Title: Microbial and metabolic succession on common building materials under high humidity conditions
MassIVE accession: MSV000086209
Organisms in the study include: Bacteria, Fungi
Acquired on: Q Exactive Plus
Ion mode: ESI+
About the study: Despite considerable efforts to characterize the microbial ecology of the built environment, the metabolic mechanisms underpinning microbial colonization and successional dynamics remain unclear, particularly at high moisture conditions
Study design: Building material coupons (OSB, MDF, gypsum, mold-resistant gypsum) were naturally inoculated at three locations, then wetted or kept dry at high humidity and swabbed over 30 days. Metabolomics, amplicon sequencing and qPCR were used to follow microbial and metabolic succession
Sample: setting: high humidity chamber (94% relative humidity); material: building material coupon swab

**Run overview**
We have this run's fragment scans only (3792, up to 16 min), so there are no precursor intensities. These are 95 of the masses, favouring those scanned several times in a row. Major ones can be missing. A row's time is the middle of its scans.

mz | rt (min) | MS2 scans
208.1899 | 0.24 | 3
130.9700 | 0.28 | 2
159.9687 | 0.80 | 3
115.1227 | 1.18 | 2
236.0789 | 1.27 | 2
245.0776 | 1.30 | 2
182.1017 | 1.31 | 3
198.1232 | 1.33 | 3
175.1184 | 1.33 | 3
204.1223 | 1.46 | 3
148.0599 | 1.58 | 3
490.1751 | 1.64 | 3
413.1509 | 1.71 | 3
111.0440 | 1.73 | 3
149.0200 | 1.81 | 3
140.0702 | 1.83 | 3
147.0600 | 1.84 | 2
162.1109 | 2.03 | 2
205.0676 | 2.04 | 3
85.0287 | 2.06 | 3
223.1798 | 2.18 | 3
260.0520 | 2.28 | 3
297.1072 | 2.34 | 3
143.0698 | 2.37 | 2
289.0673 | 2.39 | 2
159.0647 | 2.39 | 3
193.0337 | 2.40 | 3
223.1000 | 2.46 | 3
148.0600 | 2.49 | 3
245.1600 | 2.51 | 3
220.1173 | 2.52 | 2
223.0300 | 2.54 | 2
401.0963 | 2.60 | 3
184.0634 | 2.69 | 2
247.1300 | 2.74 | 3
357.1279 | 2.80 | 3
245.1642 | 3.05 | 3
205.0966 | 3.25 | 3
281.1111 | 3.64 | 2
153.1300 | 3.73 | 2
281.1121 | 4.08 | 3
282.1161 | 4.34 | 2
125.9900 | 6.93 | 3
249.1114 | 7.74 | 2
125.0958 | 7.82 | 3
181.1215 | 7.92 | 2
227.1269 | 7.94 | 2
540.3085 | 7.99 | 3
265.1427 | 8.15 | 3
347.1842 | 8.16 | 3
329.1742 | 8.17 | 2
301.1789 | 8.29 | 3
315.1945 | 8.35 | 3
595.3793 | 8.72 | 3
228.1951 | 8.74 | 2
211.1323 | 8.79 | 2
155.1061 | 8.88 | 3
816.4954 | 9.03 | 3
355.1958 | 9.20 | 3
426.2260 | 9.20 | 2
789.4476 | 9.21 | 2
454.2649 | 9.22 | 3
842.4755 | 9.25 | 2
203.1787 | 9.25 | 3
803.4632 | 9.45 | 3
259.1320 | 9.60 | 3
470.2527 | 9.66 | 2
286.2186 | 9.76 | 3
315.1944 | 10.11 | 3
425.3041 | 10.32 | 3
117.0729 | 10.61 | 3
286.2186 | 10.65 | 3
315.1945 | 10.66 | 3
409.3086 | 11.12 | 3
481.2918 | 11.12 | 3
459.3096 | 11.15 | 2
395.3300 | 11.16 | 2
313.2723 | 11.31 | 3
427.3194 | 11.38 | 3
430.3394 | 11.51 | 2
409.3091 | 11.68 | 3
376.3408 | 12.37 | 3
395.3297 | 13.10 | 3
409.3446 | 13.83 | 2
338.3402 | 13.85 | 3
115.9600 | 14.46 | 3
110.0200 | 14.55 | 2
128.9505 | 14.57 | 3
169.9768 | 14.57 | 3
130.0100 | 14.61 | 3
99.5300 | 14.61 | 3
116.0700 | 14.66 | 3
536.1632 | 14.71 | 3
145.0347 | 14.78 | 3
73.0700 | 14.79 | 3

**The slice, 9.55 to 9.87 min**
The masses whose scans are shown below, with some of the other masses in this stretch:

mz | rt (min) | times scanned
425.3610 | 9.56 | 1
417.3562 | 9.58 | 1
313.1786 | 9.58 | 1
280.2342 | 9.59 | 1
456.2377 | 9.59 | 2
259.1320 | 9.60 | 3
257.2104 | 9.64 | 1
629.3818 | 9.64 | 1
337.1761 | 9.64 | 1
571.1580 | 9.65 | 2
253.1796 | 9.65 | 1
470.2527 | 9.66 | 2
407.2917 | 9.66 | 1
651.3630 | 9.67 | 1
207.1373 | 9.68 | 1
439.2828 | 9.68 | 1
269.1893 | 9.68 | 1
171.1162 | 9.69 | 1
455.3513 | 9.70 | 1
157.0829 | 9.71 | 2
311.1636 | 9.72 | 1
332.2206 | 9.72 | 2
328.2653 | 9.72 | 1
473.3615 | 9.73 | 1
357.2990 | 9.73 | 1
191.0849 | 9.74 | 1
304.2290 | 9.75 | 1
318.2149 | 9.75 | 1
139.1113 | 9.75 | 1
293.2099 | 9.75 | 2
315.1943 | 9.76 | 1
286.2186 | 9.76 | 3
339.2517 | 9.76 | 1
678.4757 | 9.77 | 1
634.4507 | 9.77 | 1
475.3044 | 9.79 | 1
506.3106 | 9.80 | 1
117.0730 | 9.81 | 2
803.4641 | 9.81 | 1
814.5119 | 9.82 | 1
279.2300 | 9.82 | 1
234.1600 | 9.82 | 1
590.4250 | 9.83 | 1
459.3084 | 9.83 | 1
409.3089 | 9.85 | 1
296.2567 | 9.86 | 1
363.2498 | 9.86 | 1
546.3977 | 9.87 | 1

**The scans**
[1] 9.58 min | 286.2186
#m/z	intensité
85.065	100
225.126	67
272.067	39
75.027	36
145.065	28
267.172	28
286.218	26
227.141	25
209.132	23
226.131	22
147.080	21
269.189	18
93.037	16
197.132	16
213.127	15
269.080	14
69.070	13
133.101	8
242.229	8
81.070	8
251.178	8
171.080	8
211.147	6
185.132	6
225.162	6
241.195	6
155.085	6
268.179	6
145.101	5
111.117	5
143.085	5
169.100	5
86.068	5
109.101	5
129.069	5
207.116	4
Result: Low-mass fragments fit 111.117 C8H15+, 85.065 C5H9O+, 81.070 C6H9+, 69.070 C5H9+.

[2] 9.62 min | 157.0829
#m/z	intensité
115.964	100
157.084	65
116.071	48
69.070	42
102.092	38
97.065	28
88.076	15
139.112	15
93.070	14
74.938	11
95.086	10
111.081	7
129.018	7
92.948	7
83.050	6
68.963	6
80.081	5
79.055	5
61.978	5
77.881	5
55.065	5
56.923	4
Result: Ion formula probably C6H14NaO3+. Another ion of the same compound would help confirm this. Some main peaks are unassigned, so the spectrum may be mixed.

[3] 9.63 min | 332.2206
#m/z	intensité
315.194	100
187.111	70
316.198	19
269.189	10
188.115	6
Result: Ion formula C20H30NO3+; adduct and structure open.
Peaks:
187.111: C13H15O+
269.189: C19H25O+ loss of CH5NO2
315.194: C20H27O3+ loss of NH3

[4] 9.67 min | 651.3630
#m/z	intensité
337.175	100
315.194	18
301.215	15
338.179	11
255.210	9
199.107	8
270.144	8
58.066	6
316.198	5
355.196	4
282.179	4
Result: Ion formula C40H52NaO6+; adduct and structure open. Another ion of the same compound would help confirm this.

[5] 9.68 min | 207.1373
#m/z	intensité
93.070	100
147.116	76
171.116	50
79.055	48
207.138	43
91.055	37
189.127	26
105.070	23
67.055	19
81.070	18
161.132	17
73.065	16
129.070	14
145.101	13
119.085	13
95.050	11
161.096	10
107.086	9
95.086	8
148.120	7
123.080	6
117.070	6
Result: Ion formula C13H19O2+; adduct and structure open.
Peaks:
67.055: C5H7+
73.065: C4H9O+
79.055: C6H7+
81.070: C6H9+
91.055: C7H7+
93.070: C7H9+
95.050: C6H7O+
95.086: C7H11+
105.070: C8H9+
107.086: C8H11+
117.070: C9H9+ loss of C4H10O2
119.085: C9H11+ loss of C4H8O2
123.080: C8H11O+ loss of C5H8O
129.070: C10H9+
145.101: C11H13+ loss of C2H6O2
147.116: C11H15+ loss of C2H4O2
161.096: C11H13O+ loss of C2H6O
161.132: C12H17+ loss of CH2O2
171.116: C13H15+ loss of 2 H2O
189.127: C13H17O+ loss of H2O
207.138: precursor

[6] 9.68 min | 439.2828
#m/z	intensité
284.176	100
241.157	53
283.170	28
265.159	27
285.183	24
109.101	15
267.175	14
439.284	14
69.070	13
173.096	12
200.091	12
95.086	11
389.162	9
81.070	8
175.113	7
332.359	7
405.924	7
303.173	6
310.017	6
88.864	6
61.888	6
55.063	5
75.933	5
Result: Ion formula probably C28H39O4+.
Peaks:
69.070: C5H9+
81.070: C6H9+
95.086: C7H11+
109.101: C8H13+
173.096: C12H13O+
265.159: C19H21O+
267.175: C19H23O+
283.170: C19H23O2+
284.176: C19H24O2+•
439.284: precursor

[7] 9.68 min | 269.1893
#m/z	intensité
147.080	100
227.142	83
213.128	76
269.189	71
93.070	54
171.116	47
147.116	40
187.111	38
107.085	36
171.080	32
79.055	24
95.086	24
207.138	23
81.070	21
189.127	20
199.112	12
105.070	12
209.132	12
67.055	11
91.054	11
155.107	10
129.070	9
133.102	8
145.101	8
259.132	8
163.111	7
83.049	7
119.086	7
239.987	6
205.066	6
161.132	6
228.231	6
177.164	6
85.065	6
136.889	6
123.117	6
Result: Ion formula C19H25O+; adduct and structure open.
Peaks:
67.055: C5H7+
79.055: C6H7+
81.070: C6H9+
83.049: C5H7O+
85.065: C5H9O+
91.054: C7H7+
93.070: C7H9+
95.086: C7H11+
105.070: C8H9+
107.085: C8H11+
119.086: C9H11+
123.117: C9H15+
129.070: C10H9+
133.102: C10H13+
145.101: C11H13+
147.080: C10H11O+
147.116: C11H15+
161.132: C12H17+
163.111: C11H15O+
171.080: C12H11O+ loss of C7H14
171.116: C13H15+ loss of C6H10O
177.164: C13H21+ loss of C6H4O
187.111: C13H15O+ loss of C6H10
189.127: C13H17O+ loss of C6H8
199.112: C14H15O+ loss of C5H10
209.132: C16H17+ loss of C3H8O
213.128: C15H17O+ loss of C4H8
227.142: C16H19O+ loss of C3H6
269.189: precursor

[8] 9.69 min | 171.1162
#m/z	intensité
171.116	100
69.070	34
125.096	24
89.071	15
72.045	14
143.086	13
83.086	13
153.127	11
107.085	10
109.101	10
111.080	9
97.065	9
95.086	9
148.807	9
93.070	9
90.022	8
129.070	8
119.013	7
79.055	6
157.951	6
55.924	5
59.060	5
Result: Ion formula probably C13H15+.

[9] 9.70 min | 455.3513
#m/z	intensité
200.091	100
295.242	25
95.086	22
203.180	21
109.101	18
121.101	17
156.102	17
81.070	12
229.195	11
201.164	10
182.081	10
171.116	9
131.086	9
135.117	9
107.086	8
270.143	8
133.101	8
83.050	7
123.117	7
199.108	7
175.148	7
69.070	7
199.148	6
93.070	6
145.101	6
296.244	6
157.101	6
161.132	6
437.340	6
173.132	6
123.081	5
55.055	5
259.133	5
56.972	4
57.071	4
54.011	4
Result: Ion formula C30H47O3+; adduct and structure open.
Peaks:
55.055: C4H7+
57.071: C4H9+
69.070: C5H9+
81.070: C6H9+
83.050: C5H7O+
93.070: C7H9+
95.086: C7H11+
107.086: C8H11+
109.101: C8H13+
121.101: C9H13+
123.081: C8H11O+
123.117: C9H15+
131.086: C10H11+
133.101: C10H13+
135.117: C10H15+
145.101: C11H13+
157.101: C12H13+
161.132: C12H17+
171.116: C13H15+
173.132: C13H17+
175.148: C13H19+
199.148: C15H19+
201.164: C15H21+
203.180: C15H23+
229.195: C17H25+
259.133: C16H19O3+
295.242: C22H31+
437.340: C30H45O2+ loss of H2O

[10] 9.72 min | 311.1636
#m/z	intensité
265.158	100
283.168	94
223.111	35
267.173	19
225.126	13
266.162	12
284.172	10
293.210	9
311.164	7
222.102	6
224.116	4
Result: Ion formula C20H23O3+; adduct and structure open.
Peaks:
223.111: C16H15O+ loss of C4H8O2
225.126: C16H17O+ loss of C4H6O2
265.158: C19H21O+ loss of CH2O2
267.173: C19H23O+ loss of CO2
283.168: C19H23O2+ loss of CO
311.164: precursor

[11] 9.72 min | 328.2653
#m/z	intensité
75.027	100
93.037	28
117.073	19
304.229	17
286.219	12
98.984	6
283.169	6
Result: Losses from the precursor: C3H6 to 286.219. Ranked ion formulas (unconfirmed): C19H38NOS+ 0.47.

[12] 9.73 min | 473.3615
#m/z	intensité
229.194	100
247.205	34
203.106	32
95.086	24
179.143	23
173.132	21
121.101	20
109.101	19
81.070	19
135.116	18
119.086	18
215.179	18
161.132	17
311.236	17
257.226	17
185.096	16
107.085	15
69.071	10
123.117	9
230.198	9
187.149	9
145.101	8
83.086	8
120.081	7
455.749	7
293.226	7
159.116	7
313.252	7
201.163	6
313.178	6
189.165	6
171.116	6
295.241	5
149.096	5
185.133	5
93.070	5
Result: C30H49O4+; most likely C30H48O4 as [M+H]+. No structure assigned.
Peaks:
69.071: C5H9+
81.070: C6H9+
83.086: C6H11+
93.070: C7H9+
95.086: C7H11+
107.085: C8H11+
109.101: C8H13+
119.086: C9H11+
121.101: C9H13+
123.117: C9H15+
135.116: C10H15+
145.101: C11H13+
149.096: C10H13O+
159.116: C12H15+
161.132: C12H17+
171.116: C13H15+
173.132: C13H17+
179.143: C12H19O+
185.096: C13H13O+
185.133: C14H17+
201.163: C15H21+
203.106: C13H15O2+
215.179: C16H23+
229.194: C17H25+
247.205: C17H27O+
257.226: C19H29+
295.241: C22H31+
311.236: C22H31O+
313.252: C22H33O+

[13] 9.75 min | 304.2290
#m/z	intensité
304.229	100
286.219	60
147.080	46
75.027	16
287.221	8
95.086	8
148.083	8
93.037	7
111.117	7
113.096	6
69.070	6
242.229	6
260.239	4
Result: Losses from the precursor: H2O to 286.219. Low-mass fragments fit 113.096 C7H13O+, 111.117 C8H15+, 95.086 C7H11+, 69.070 C5H9+. Ranked ion formulas (unconfirmed): C16H34NO2S+ 0.50.

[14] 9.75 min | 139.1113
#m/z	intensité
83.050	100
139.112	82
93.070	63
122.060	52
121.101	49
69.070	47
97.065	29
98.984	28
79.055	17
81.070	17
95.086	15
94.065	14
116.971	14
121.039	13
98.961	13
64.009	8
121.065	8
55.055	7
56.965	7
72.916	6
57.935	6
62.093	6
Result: Ion formula C9H15O+; adduct and structure open.
Chance of each structure for C9H14O [M+H]+:
2,4-Nonadienal, CCCCC=CC=CC=O, p=0.14
Isophorone, CC1=CC(=O)CC(C)(C)C1, p=0.10
CC(C)C1C=CC(=O)CC1, p=0.04
none of these, p=0.72
Peaks:
55.055: C4H7+ loss of C5H8O
69.070: C5H9+ loss of C4H6O
79.055: C6H7+ loss of C3H8O
81.070: C6H9+ loss of C3H6O
83.050: C5H7O+ loss of C4H8
93.070: C7H9+ loss of C2H6O
95.086: C7H11+ loss of C2H4O
97.065: C6H9O+ loss of C3H6
121.101: C9H13+ loss of H2O
139.112: precursor

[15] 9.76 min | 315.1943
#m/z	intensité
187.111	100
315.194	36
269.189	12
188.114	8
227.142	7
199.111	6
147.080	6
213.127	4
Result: [M+H]+, C20H26O3, CC(C)c1ccc2c(c1)C(=O)CC1C(C)(C(=O)O)CCCC21C, 1,4a-dimethyl-9-oxo-7-propan-2-yl-3,4,10,10a-tetrahydro-2H-phenanthrene-1-carboxylic acid [level 2]. Class: Prenol lipids.
Peaks:
147.080: C10H11O+
187.111: C13H15O+
199.111: C14H15O+
213.127: C15H17O+
227.142: C16H19O+ loss of C4H8O2
269.189: C19H25O+ loss of CH2O2
315.194: precursor

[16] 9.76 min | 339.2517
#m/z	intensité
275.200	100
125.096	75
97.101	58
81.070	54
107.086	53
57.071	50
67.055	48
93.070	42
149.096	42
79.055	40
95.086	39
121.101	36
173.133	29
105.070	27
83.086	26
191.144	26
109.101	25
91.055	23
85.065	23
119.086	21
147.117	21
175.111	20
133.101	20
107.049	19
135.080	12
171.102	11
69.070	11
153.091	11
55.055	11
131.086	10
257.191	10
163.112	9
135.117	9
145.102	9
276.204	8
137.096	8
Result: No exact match. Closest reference: FA 18:2;O3 ([M+H-H2O]+ 311.2217), shifted by +28.0313 (+C2H4). Ion formula C20H35O4+. The link is tentative.
Peaks:
55.055: C4H7+
67.055: C5H7+
69.070: C5H9+
79.055: C6H7+
81.070: C6H9+
83.086: C6H11+
91.055: C7H7+
93.070: C7H9+
95.086: C7H11+
97.101: C7H13+
105.070: C8H9+
107.086: C8H11+
109.101: C8H13+
119.086: C9H11+
121.101: C9H13+
125.096: C8H13O+
131.086: C10H11+
133.101: C10H13+
135.080: C9H11O+
135.117: C10H15+
137.096: C9H13O+
145.102: C11H13+
147.117: C11H15+
149.096: C10H13O+
163.112: C11H15O+
173.133: C13H17+
191.144: C13H19O+
257.191: C18H25O+
275.200: C18H27O2+

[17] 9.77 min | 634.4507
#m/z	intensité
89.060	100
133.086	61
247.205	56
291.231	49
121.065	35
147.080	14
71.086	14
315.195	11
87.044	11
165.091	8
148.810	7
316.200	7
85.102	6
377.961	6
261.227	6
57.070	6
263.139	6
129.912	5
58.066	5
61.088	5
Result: Tentative: Nonoxynol-9 (C33H60O10, [M+NH4]+), CCCCCCCCCc1ccc(OCCOCCOCCOCCOCCOCCOCCOCCOCCO)cc1, or a close isomer. Class: Benzenoids > Phenol ethers.
Peaks:
57.070: C4H9+
71.086: C5H11+
85.102: C6H13+
87.044: C4H7O2+
89.060: C4H9O2+
121.065: C8H9O+
133.086: C6H13O3+
147.080: C10H11O+
165.091: C10H13O2+
247.205: C17H27O+
291.231: C19H31O2+

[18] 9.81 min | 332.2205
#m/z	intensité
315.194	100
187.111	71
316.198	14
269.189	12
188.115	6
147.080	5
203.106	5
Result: Comes out with scan 15, and together they fit one molecule, C20H26O3, as [M+H]+ there and [M+NH4]+ here. The ion is then C20H30NO3+.
Peaks:
147.080: C10H11O+
187.111: C13H15O+
203.106: C13H15O2+
269.189: C19H25O+ loss of CH5NO2
315.194: C20H27O3+ loss of NH3

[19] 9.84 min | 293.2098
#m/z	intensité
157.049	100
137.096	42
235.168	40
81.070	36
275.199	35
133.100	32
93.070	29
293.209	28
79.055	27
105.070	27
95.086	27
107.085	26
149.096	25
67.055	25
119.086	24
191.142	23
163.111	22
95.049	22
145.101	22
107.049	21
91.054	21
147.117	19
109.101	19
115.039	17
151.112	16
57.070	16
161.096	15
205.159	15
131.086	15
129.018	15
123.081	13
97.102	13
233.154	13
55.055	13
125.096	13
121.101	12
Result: Ion formula C18H29O3+; adduct and structure open. May be an in-source fragment.
Peaks:
55.055: C4H7+
57.070: C4H9+
67.055: C5H7+
79.055: C6H7+
81.070: C6H9+
91.054: C7H7+
93.070: C7H9+
95.049: C6H7O+
95.086: C7H11+
97.102: C7H13+
105.070: C8H9+
107.049: C7H7O+
107.085: C8H11+
109.101: C8H13+
115.039: C5H7O3+
119.086: C9H11+
121.101: C9H13+
123.081: C8H11O+
125.096: C8H13O+
131.086: C10H11+
133.100: C10H13+
137.096: C9H13O+
145.101: C11H13+
147.117: C11H15+
149.096: C10H13O+
151.112: C10H15O+
161.096: C11H13O+
163.111: C11H15O+
191.142: C13H19O+
205.159: C14H21O+ loss of C4H8O2
233.154: C15H21O2+ loss of C3H8O
235.168: C15H23O2+ loss of C3H6O
275.199: C18H27O2+ loss of H2O
293.209: precursor

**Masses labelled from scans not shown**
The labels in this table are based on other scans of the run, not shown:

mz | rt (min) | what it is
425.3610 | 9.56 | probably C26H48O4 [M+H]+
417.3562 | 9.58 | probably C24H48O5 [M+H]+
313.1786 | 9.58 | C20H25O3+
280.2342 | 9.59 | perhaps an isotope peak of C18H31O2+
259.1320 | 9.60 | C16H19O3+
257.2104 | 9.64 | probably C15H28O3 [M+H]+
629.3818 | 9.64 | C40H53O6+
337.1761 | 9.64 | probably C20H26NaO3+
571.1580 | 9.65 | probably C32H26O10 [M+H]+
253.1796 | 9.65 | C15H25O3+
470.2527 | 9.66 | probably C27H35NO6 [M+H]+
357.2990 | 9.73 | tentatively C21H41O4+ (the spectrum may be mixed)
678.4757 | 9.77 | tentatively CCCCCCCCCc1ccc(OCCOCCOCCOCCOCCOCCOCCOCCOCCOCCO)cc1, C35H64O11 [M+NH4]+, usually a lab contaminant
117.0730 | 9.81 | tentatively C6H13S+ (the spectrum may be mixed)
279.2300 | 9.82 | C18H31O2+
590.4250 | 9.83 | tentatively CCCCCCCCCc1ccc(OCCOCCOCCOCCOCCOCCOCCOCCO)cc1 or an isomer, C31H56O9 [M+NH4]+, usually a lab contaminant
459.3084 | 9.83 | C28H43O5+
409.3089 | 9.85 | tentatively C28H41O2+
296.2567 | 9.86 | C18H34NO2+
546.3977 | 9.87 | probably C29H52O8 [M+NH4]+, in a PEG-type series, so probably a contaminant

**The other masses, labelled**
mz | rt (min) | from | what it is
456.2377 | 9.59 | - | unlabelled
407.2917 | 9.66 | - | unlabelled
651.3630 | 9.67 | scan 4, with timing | probably [2M+Na]+ of the molecule that gives 315.1943 (C20H26O3)
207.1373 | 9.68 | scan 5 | C13H19O2+
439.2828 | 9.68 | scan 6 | tentatively C28H39O4+
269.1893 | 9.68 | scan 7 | C19H25O+
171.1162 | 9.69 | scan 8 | tentatively C13H15+
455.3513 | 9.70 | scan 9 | C30H47O3+
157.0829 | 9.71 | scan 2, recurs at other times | tentatively C6H14NaO3+ (the spectrum may be mixed) (perhaps background, or a peak's tail)
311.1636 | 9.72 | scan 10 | C20H23O3+
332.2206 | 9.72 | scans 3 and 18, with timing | probably [M+NH4]+ of the molecule that gives 315.1943 (C20H26O3)
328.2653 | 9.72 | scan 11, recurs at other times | unlabelled (perhaps background, or a peak's tail)
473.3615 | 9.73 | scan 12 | probably C30H48O4 [M+H]+
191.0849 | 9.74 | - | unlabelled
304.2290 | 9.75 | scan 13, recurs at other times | unlabelled (perhaps background, or a peak's tail)
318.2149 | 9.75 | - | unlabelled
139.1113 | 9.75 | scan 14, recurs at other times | C9H15O+ (perhaps background, or a peak's tail)
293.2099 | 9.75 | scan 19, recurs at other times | C18H29O3+ (perhaps background, or a peak's tail)
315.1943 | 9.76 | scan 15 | putatively 1,4a-dimethyl-9-oxo-7-propan-2-yl-3,4,10,10a-tetrahydro-2H-phenanthrene-1-carboxylic acid, C20H26O3 [M+H]+
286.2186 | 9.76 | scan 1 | unlabelled
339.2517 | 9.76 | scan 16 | C20H35O4+
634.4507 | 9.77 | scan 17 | tentatively Nonoxynol-9 or an isomer, C33H60O10 [M+NH4]+, usually a lab contaminant
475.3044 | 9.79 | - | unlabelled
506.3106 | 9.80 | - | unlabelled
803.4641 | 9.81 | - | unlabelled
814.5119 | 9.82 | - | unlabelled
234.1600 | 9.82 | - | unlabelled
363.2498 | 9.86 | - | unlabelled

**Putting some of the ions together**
- At 9.76 min, 3 masses probably come from one molecule, putatively 1,4a-dimethyl-9-oxo-7-propan-2-yl-3,4,10,10a-tetrahydro-2H-phenanthrene-1-carboxylic acid (C20H26O3): 315.1943 [M+H]+, 332.2206 [M+NH4]+ and 651.3630 [2M+Na]+.